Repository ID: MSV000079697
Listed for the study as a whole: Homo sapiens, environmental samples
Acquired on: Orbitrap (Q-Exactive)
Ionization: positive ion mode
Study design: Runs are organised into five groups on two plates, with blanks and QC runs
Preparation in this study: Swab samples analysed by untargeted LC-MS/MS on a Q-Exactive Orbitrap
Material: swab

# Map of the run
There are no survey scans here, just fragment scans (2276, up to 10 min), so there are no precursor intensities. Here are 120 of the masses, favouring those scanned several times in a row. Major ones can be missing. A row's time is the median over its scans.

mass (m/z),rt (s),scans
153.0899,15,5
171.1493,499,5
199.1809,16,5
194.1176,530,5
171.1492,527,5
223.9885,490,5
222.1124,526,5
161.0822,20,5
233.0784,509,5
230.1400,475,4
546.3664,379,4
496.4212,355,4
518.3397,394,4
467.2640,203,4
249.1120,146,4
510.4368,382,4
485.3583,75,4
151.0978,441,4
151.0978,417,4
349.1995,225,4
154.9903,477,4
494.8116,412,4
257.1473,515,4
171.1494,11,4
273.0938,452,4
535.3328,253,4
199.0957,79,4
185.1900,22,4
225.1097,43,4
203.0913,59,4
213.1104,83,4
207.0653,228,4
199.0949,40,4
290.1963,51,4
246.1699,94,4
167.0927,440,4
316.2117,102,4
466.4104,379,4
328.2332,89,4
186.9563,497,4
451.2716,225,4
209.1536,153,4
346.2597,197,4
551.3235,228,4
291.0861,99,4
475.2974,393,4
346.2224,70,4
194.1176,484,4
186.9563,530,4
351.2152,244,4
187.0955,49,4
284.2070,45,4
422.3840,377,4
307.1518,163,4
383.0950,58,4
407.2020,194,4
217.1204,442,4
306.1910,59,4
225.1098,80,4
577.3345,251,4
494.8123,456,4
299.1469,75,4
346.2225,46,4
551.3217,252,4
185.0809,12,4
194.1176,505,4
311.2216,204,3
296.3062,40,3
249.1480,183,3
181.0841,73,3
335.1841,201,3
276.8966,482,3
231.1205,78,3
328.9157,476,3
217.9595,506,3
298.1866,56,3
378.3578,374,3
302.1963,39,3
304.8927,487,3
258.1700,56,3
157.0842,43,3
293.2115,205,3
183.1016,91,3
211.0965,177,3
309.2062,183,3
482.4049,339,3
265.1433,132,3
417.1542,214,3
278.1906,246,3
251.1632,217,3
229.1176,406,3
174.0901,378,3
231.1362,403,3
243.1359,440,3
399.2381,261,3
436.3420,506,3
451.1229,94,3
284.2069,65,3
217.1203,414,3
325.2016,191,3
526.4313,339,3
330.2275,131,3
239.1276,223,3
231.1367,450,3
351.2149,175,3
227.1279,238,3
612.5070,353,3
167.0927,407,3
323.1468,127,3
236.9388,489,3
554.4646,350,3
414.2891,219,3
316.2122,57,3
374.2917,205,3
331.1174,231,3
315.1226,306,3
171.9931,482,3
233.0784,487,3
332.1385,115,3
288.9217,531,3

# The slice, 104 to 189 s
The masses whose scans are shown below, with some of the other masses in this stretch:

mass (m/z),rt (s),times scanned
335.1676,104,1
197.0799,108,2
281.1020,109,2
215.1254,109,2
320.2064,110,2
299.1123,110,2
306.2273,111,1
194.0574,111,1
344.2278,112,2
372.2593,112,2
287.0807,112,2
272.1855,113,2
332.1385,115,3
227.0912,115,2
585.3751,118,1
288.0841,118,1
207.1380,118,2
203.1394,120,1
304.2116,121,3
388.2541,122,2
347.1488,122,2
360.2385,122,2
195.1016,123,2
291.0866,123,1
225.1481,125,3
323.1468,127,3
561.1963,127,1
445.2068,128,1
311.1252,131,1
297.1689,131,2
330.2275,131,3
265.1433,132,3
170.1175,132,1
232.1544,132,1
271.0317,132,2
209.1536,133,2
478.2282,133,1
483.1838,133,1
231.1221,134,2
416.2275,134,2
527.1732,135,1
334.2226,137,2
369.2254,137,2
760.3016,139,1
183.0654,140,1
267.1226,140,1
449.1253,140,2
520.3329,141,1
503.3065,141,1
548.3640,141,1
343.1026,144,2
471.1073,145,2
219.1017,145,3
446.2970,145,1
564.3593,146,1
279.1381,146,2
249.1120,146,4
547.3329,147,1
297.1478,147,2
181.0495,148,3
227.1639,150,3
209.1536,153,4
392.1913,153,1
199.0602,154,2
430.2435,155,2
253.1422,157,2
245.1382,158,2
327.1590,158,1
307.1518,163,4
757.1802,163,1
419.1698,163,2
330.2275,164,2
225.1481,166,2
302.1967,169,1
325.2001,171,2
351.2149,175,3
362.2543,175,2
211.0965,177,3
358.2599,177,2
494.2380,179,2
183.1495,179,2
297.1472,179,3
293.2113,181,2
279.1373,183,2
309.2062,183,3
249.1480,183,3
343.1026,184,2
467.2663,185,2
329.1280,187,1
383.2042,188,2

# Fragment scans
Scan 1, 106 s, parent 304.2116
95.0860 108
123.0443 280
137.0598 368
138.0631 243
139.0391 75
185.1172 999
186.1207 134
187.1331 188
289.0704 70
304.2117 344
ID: Ion formula probably C15H30NO5+. This ion alone may not settle the call.
Peak assignments: 95.0860 C7H11+; 123.0443 C7H7O2+; 137.0598 C8H9O2+; 139.0391 C7H7O3+; 185.1172 C10H17O3+; 187.1331 C10H19O3+; 304.2117 precursor

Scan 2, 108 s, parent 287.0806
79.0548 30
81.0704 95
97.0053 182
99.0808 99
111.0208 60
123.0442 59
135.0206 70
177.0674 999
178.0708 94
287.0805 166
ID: Likely CCC1(COP(C)(=O)OC)COP(C)(=O)OC1 (C9H20O6P2, [M+H]+). Likely class: Organooxygen compounds.
Chance of each structure for C9H20O6P2 [M+H]+: CCC1(COP(C)(=O)OC)COP(C)(=O)OC1: 77%; other: 23%
Peak assignments: 81.0704 C6H9+; 97.0053 CH6O3P+; 99.0808 C6H11O+; 111.0208 C2H8O3P+; 123.0442 C7H7O2+; 135.0206 C4H8O3P+; 177.0674 C7H14O3P+; 287.0805 precursor

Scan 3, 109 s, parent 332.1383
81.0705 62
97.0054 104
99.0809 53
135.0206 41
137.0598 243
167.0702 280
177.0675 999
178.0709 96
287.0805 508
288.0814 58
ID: Mass differences fit C2H7N to 287.0805. Small ions: 99.0809 C6H11O+, 81.0705 C6H9+. Candidate ion formulas, none certain: C11H28NO6P2+ 0.09. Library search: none.

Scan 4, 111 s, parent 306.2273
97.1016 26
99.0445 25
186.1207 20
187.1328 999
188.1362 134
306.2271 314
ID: Ion formula probably C15H32NO5+. This scan alone may not settle the call.
Peak assignments: 187.1328 C10H19O3+; 306.2271 precursor

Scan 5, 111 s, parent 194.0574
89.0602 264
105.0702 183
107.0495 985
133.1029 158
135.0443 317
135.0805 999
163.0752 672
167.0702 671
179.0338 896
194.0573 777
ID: Small ions: 89.0602 C4H9O2+. No confident formula. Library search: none.

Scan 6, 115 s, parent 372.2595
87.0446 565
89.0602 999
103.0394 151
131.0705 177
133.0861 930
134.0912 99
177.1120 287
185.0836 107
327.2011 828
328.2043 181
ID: Ion C16H38NO8+, likely [M+NH4]+ of C16H34O8; structure open.
Peak assignments: 87.0446 C4H7O2+; 89.0602 C4H9O2+; 103.0394 C4H7O3+; 131.0705 C6H11O3+; 133.0861 C6H13O3+; 177.1120 C8H17O4+; 327.2011 C14H31O8+

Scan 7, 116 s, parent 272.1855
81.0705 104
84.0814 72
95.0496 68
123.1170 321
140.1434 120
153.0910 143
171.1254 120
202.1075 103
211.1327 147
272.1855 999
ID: Ion formula probably C14H26NO4+.
Peak assignments: 81.0705 C6H9+; 84.0814 C5H10N+; 95.0496 C6H7O+; 123.1170 C9H15+; 140.1434 C9H18N+; 153.0910 C9H13O2+; 202.1075 C9H16NO4+; 211.1327 C12H19O3+; 272.1855 precursor

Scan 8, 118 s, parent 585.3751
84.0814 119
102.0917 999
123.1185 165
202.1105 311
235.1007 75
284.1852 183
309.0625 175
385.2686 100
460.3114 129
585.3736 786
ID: Ion formula probably C30H53N2O9+.
Chance of each structure for C30H52N2O9 [M+H]+: CC1(C)CC(OC(=O)CCC(=O)OC2CC(C)(C)N(CCOC(=O)CCC(=O)O)C(C)(C)C2)CC(C)(C)N1CCO (in silico): 10%; other: 90%
Peak assignments: 84.0814 C5H10N+; 102.0917 C5H12NO+; 202.1105 C12H14N2O+•; 284.1852 C15H26NO4+; 385.2686 C20H37N2O5+; 585.3736 precursor

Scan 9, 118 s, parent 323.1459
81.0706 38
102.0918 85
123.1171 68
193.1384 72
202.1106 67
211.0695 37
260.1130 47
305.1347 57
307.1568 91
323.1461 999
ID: Mass differences fit H2O to 305.1347. Small ions: 123.1171 C9H15+, 102.0918 C5H12NO+, 81.0706 C6H9+. No confident formula. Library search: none.

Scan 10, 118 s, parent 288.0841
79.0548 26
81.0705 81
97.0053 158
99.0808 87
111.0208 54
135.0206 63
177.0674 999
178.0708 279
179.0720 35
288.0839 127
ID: Likely CCC1(COP(C)(=O)OC)COP(C)(=O)OC1 (C9H20O6P2, [M+H]+). What was isolated is the M+1 isotope of that ion.

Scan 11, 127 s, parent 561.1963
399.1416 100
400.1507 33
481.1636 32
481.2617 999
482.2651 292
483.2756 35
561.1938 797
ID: Ion C26H34NaO12+, likely [M+Na]+ of C26H34O12; structure open. Much of the strong signal is not assigned to this ion.

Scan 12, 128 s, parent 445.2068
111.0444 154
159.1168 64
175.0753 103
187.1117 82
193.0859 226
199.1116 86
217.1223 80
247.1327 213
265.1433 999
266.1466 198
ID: [M+H]+ of C21H32O10; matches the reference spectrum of C12(C)COC(C)(CC(OC3OC(CO)C(O)C(O)C3O)C1)C2(O)C=CC(C)=CC(=O)O. Regioisomers cannot be ruled out by MS2.
Peak assignments: 111.0444 C6H7O2+; 159.1168 C12H15+; 175.0753 C11H11O2+; 187.1117 C13H15O+; 193.0859 C11H13O3+; 199.1116 C14H15O+; 217.1223 C14H17O2+; 247.1327 C15H19O3+; 265.1433 C15H21O4+

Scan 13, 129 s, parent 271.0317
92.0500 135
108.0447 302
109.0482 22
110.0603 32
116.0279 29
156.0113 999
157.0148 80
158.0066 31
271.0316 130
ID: Neutral formula C9H10N4O2S2 ([M+H]+); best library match sulfamethizole, SMILES Cc1nnc(NS(=O)(=O)c2ccc(N)cc2)s1.
Peak assignments: 92.0500 C6H6N+; 108.0447 C6H6NO+; 116.0279 C3H6N3S+; 156.0113 C6H6NO2S+; 271.0316 precursor

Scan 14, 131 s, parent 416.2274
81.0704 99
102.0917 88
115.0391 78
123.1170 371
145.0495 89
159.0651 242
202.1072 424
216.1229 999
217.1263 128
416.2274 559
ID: Ion C20H34NO8+, likely [M+H]+ of C20H33NO8; structure open.
Peak assignments: 81.0704 C6H9+; 102.0917 C5H12NO+; 115.0391 C5H7O3+; 123.1170 C9H15+; 145.0495 C6H9O4+; 159.0651 C7H11O4+; 202.1072 C9H16NO4+; 216.1229 C10H18NO4+; 416.2274 precursor

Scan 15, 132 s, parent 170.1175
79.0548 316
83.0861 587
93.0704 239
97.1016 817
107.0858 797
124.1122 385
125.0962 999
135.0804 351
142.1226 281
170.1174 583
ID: Composition C9H16NO2+; not identified further.
Chance of each structure for C9H17NO3 [M+H-H2O]+: 9-amino-9-oxononanoic acid, NC(=O)CCCCCCCC(=O)O: 10%; other: 90%
Peak assignments: 79.0548 C6H7+; 83.0861 C6H11+; 93.0704 C7H9+; 97.1016 C7H13+; 107.0858 C8H11+; 124.1122 C8H14N+; 135.0804 C9H11O+; 142.1226 C8H16NO+; 170.1174 precursor

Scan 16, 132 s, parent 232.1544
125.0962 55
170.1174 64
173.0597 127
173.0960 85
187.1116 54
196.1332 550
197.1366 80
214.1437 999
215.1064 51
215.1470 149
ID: Composition C11H22NO4+; not identified further.
Peak assignments: 170.1174 C9H16NO2+; 196.1332 C11H18NO2+; 214.1437 C11H20NO3+

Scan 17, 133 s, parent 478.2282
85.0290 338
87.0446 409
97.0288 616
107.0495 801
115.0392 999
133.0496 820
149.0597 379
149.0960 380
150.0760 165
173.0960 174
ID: Level 2: C21H32O11 | [M+NH4]+ | c1(CCC(C)OC2OC(COC3OCC(O)(CO)C3O)C(O)C(O)C2O)ccc(O)cc1 A positional isomer or stereoisomer could give the same spectrum.
Peak assignments: 85.0290 C4H5O2+; 87.0446 C4H7O2+; 97.0288 C5H5O2+; 107.0495 C7H7O+; 115.0392 C5H7O3+; 133.0496 C5H9O4+; 149.0597 C9H9O2+; 149.0960 C10H13O+; 150.0760 C5H12NO4+; 173.0960 C12H13O+

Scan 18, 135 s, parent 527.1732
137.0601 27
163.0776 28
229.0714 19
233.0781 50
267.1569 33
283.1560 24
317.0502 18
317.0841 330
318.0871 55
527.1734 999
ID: Ion C22H32NaO13+, likely [M+Na]+ of C22H32O13; structure open.
Chance of each structure for C22H32O13 [M+Na]+: COc1cc(C=CCO)cc(OC)c1OC1OC(COC2OCC(O)(CO)C2O)C(O)C(O)C1O: 18%; other: 82%
Peak assignments: 137.0601 C8H9O2+; 229.0714 C10H13O6+; 233.0781 C11H14NaO4+; 267.1569 C13H24NaO4+; 317.0502 C12H13O10+; 317.0841 C11H18NaO9+; 527.1734 precursor

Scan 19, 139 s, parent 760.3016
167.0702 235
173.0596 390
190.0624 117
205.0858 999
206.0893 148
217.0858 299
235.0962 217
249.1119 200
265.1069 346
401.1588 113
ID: C34H46O18, seen as [M+NH4]+. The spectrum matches Eleutheroside E, COc1cc(C2OCC3C(c4cc(OC)c(OC5OC(CO)C(O)C(O)C5O)c(OC)c4)OCC23)cc(OC)c1OC1OC(CO)C(O)C(O)C1O (MSI level 2). Regioisomers cannot be ruled out by MS2.
Peak assignments: 167.0702 C9H11O3+; 173.0596 C11H9O2+; 190.0624 C11H10O3+•; 205.0858 C12H13O3+; 217.0858 C13H13O3+; 235.0962 C13H15O4+; 265.1069 C14H17O5+; 401.1588 C22H25O7+

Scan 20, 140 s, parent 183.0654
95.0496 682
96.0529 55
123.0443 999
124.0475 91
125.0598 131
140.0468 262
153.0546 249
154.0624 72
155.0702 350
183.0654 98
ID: Ion C9H11O4+, likely [M+H]+ of C9H10O4; structure open.
Chance of each structure for C9H10O4 [M+H]+: Syringaldehyde, COc1cc(C=O)cc(OC)c1O: 29%; 5-hydroxy-2,4-dimethoxybenzaldehyde, COc1cc(OC)c(C=O)cc1O: 3%; 4-hydroxy-2,5-dimethoxybenzaldehyde, COc1cc(C=O)c(OC)cc1O: 3%; other: 65%
Peak assignments: 95.0496 C6H7O+; 123.0443 C7H7O2+; 125.0598 C7H9O2+; 140.0468 C7H8O3+•; 153.0546 C8H9O3+; 155.0702 C8H11O3+; 183.0654 precursor

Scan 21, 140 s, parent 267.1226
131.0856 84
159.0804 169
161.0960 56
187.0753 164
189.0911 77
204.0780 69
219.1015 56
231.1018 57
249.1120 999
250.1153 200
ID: Ion C14H19O5+, likely [M+H]+ of C14H18O5; structure open.
Peak assignments: 131.0856 C10H11+; 159.0804 C11H11O+; 161.0960 C11H13O+; 187.0753 C12H11O2+; 189.0911 C12H13O2+; 219.1015 C13H15O3+; 231.1018 C14H15O3+; 249.1120 C14H17O4+

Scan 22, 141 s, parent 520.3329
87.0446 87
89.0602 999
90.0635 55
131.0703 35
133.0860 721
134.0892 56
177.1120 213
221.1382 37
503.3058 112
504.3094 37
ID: [M+NH4]+ of undecaethylene glycol (C22H46O12); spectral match. OCCOCCOCCOCCOCCOCCOCCOCCOCCOCCOCCO.
Peak assignments: 87.0446 C4H7O2+; 89.0602 C4H9O2+; 131.0703 C6H11O3+; 133.0860 C6H13O3+; 177.1120 C8H17O4+; 221.1382 C10H21O5+; 503.3058 C22H47O12+

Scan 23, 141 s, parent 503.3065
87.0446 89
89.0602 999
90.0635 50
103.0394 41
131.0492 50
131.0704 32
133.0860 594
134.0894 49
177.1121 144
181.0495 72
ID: Elutes with scan 22, and the two masses fit one molecule, C22H46O12, as [M+NH4]+ there and [M+H]+ here. undecaethylene glycol, C22H46O12, [M+H]+, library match (level 2). SMILES OCCOCCOCCOCCOCCOCCOCCOCCOCCOCCOCCO.
Peak assignments: 87.0446 C4H7O2+; 89.0602 C4H9O2+; 131.0704 C6H11O3+; 133.0860 C6H13O3+; 177.1121 C8H17O4+

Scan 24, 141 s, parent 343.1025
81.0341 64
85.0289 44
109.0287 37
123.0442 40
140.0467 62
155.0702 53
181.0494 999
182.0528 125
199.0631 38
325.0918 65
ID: Composition C15H19O9+; not identified further.
Peak assignments: 81.0341 C5H5O+; 85.0289 C4H5O2+; 155.0702 C8H11O3+; 181.0494 C9H9O4+; 325.0918 C15H17O8+

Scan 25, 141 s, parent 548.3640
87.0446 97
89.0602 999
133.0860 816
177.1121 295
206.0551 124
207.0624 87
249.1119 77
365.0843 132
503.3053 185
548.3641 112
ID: Ion C24H54NO12+, likely [M+NH4]+ of C24H50O12; structure open.
Chance of each structure for C24H50O12 [M+NH4]+: CCOCCOCCOCCOCCOCCOCCOCCOCCOCCOCCOCCO (in silico): 13%; other: 87%
Peak assignments: 87.0446 C4H7O2+; 89.0602 C4H9O2+; 133.0860 C6H13O3+; 177.1121 C8H17O4+; 249.1119 C14H17O4+; 503.3053 C22H47O12+; 548.3641 precursor

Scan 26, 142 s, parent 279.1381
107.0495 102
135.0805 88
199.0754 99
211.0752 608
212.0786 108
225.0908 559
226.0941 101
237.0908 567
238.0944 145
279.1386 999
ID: Composition C19H19O2+; not identified further.
Peak assignments: 107.0495 C7H7O+; 135.0805 C9H11O+; 199.0754 C13H11O2+; 211.0752 C14H11O2+; 225.0908 C15H13O2+; 237.0908 C16H13O2+; 279.1386 precursor

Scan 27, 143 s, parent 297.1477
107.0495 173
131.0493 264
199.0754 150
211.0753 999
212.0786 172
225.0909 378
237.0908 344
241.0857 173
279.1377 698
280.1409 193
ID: Ion C19H21O3+, likely [M+H]+ of C19H20O3; structure open.
Chance of each structure for C19H20O3 [M+H]+: Acerogenin L, O=C1CCCCc2ccc(cc2)Oc2cc(ccc2O)CC1: 6%; Oc1ccc2cc1Oc1ccc(cc1)CCC(O)CCC=C2 (in silico): 4%; other: 90%
Peak assignments: 107.0495 C7H7O+; 131.0493 C9H7O+; 199.0754 C13H11O2+; 211.0753 C14H11O2+; 225.0909 C15H13O2+; 237.0908 C16H13O2+; 241.0857 C15H13O3+; 279.1377 C19H19O2+

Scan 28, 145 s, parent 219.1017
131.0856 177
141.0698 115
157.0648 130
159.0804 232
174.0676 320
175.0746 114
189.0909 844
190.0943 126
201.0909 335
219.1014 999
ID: Composition C13H15O3+; not identified further.
Peak assignments: 131.0856 C10H11+; 141.0698 C11H9+; 157.0648 C11H9O+; 159.0804 C11H11O+; 174.0676 C11H10O2+•; 175.0746 C11H11O2+; 189.0909 C12H13O2+; 201.0909 C13H13O2+; 219.1014 precursor

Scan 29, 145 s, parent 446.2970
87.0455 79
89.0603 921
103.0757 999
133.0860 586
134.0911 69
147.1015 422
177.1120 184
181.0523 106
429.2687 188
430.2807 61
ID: Ion C19H44NO10+, likely [M+NH4]+ of C19H40O10; structure open. Likely class: Organooxygen compounds.
Chance of each structure for C19H40O10 [M+NH4]+: nonaethylene glycol monomethyl ether, COCCOCCOCCOCCOCCOCCOCCOCCOCCO: 50%; other: 50%
Peak assignments: 89.0603 C4H9O2+; 103.0757 C5H11O2+; 133.0860 C6H13O3+; 147.1015 C7H15O3+; 177.1120 C8H17O4+; 429.2687 C19H41O10+

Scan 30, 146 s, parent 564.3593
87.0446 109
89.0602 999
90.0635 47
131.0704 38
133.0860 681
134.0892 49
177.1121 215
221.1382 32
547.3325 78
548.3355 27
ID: dodecaethylene glycol, C24H50O13, [M+NH4]+, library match (level 2). SMILES OCCOCCOCCOCCOCCOCCOCCOCCOCCOCCOCCOCCO No standard was run, so an isomer is possible.
Peak assignments: 87.0446 C4H7O2+; 89.0602 C4H9O2+; 131.0704 C6H11O3+; 133.0860 C6H13O3+; 177.1121 C8H17O4+; 221.1382 C10H21O5+; 547.3325 C24H51O13+

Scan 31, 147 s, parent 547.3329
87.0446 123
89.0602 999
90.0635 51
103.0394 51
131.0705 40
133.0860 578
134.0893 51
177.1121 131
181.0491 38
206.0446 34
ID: Appears at about the same time as scan 30, and together they fit one molecule, C24H50O13, as [M+NH4]+ there and [M+H]+ here. Likely dodecaethylene glycol, OCCOCCOCCOCCOCCOCCOCCOCCOCCOCCOCCOCCO (C24H50O13, [M+H]+).
Chance of each structure for C24H50O13 [M+H]+: dodecaethylene glycol, OCCOCCOCCOCCOCCOCCOCCOCCOCCOCCOCCOCCO: 83%; other: 17%
Peak assignments: 87.0446 C4H7O2+; 89.0602 C4H9O2+; 103.0394 C4H7O3+; 131.0705 C6H11O3+; 133.0860 C6H13O3+; 177.1121 C8H17O4+

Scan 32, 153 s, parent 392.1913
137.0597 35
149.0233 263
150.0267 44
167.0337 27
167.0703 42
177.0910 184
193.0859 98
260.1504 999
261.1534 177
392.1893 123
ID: Probably not a sample metabolite as such: magnesium adduct ion, MgC16H33N2O5Cl+.

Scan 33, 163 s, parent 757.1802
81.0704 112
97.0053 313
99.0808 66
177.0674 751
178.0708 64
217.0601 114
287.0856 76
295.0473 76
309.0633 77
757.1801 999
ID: Small ions: 99.0808 C6H11O+, 81.0704 C6H9+. No confident formula. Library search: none.

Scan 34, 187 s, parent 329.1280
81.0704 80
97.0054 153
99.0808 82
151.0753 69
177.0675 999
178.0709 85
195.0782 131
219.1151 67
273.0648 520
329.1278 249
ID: Mass differences fit C4H8 to 273.0648. Small ions: 99.0808 C6H11O+, 81.0704 C6H9+. No confident formula. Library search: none.

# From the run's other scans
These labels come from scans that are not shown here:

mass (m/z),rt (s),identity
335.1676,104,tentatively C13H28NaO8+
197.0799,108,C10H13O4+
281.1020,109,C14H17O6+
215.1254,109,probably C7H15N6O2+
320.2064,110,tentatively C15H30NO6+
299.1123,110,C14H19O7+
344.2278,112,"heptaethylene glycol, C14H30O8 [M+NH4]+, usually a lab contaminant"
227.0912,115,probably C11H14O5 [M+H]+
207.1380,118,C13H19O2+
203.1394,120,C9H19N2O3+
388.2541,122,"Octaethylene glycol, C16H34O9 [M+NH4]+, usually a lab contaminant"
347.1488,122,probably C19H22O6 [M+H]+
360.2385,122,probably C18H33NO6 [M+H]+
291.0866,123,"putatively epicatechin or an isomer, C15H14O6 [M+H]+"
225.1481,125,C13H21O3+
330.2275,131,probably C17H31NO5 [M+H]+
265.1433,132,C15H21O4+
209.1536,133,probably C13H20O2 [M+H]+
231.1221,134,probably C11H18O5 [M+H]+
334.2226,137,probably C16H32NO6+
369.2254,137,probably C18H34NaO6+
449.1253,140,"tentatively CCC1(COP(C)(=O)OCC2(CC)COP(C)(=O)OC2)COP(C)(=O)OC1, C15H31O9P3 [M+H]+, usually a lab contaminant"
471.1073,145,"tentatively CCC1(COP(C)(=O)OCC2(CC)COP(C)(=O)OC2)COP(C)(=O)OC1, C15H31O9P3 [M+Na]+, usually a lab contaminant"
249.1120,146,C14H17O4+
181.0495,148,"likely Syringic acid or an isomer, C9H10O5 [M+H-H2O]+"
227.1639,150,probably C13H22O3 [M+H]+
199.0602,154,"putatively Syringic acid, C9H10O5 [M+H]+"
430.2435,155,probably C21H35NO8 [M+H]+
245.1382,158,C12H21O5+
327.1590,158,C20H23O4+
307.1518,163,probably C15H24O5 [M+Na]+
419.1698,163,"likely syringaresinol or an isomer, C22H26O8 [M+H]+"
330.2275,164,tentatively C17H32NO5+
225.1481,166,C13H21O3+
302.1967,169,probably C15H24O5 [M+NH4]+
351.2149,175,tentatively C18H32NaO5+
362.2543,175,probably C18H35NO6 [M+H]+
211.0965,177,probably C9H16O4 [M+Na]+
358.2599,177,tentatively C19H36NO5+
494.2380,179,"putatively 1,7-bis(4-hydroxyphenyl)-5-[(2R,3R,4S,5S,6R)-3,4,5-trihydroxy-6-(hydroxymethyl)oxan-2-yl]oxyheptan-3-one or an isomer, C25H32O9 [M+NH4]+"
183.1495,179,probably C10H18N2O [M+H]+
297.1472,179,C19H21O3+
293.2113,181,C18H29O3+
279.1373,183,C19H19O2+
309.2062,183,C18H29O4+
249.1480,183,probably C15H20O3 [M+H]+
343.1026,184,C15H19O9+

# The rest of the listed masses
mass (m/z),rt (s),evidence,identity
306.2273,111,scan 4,tentatively C15H32NO5+
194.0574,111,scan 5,unlabelled
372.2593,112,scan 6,"probably C16H34O8 [M+NH4]+, in a PEG-type series, so probably a contaminant"
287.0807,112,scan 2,"likely CCC1(COP(C)(=O)OC)COP(C)(=O)OC1, C9H20O6P2 [M+H]+, usually a lab contaminant"
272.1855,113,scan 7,tentatively C14H26NO4+
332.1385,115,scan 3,unlabelled
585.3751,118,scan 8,tentatively C30H53N2O9+
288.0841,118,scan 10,perhaps an isotope peak of C9H21O6P2+
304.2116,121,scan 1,tentatively C15H30NO5+
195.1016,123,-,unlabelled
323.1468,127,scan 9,unlabelled
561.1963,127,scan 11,probably C26H34O12 [M+Na]+ (the spectrum may be mixed)
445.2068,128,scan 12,"putatively CC(C=CC1(O)C2(C)COC1(C)CC(OC1OC(CO)C(O)C(O)C1O)C2)=CC(=O)O or an isomer, C21H32O10 [M+H]+"
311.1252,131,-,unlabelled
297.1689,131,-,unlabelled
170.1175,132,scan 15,C9H16NO2+
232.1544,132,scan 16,C11H22NO4+
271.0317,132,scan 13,"putatively sulfamethizole, C9H10N4O2S2 [M+H]+, often an added standard"
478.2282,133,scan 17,"putatively CC(CCc1ccc(O)cc1)OC1OC(COC2OCC(O)(CO)C2O)C(O)C(O)C1O or an isomer, C21H32O11 [M+NH4]+"
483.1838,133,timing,probably [M+Na]+ of the molecule that gives 478.2282 (C21H32O11)
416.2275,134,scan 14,probably C20H33NO8 [M+H]+
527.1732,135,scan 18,probably C22H32O13 [M+Na]+
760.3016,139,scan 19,"putatively Eleutheroside E or an isomer, C34H46O18 [M+NH4]+"
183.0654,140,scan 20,probably C9H10O4 [M+H]+
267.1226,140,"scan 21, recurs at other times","probably C14H18O5 [M+H]+ (perhaps background, or a peak's tail)"
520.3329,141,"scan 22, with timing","probably [M+NH4]+ of the molecule that gives 503.3065 (putatively undecaethylene glycol), usually a lab contaminant"
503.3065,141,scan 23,"putatively undecaethylene glycol, C22H46O12 [M+H]+, usually a lab contaminant"
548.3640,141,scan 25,"probably C24H50O12 [M+NH4]+, in a PEG-type series, so probably a contaminant"
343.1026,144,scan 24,C15H19O9+
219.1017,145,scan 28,C13H15O3+
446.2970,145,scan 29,probably C19H40O10 [M+NH4]+
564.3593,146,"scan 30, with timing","probably [M+NH4]+ of the molecule that gives 547.3329 (likely dodecaethylene glycol), usually a lab contaminant"
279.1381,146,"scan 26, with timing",probably [M+H-H2O]+ of the molecule that gives 297.1478 (C19H20O3)
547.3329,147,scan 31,"likely dodecaethylene glycol, C24H50O13 [M+H]+, usually a lab contaminant"
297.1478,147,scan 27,probably C19H20O3 [M+H]+
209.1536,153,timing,probably [M+H-H2O]+ of the molecule that gives 227.1639 (C13H22O3)
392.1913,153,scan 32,probably a magnesium adduct ion
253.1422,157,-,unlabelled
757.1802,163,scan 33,unlabelled
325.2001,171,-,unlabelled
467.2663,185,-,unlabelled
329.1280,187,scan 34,unlabelled
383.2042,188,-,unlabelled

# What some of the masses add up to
- At 133 s, 2 masses probably come from one molecule, putatively CC(CCc1ccc(O)cc1)OC1OC(COC2OCC(O)(CO)C2O)C(O)C(O)C1O or an isomer (C21H32O11): 478.2282 [M+NH4]+ and 483.1838 [M+Na]+.
- At 141 s, 2 masses probably come from one molecule, putatively undecaethylene glycol (C22H46O12), usually a lab contaminant: 503.3065 [M+H]+ and 520.3329 [M+NH4]+.
- At 147 s, 2 masses probably come from one molecule, likely dodecaethylene glycol (C24H50O13), usually a lab contaminant: 547.3329 [M+H]+ and 564.3593 [M+NH4]+.
- At 147 s, 2 masses probably come from one molecule, C19H20O3: 297.1478 [M+H]+ and 279.1381 [M+H-H2O]+.
- At 150 s, 2 masses probably come from one molecule, C13H22O3: 227.1639 [M+H]+ and 209.1536 [M+H-H2O]+.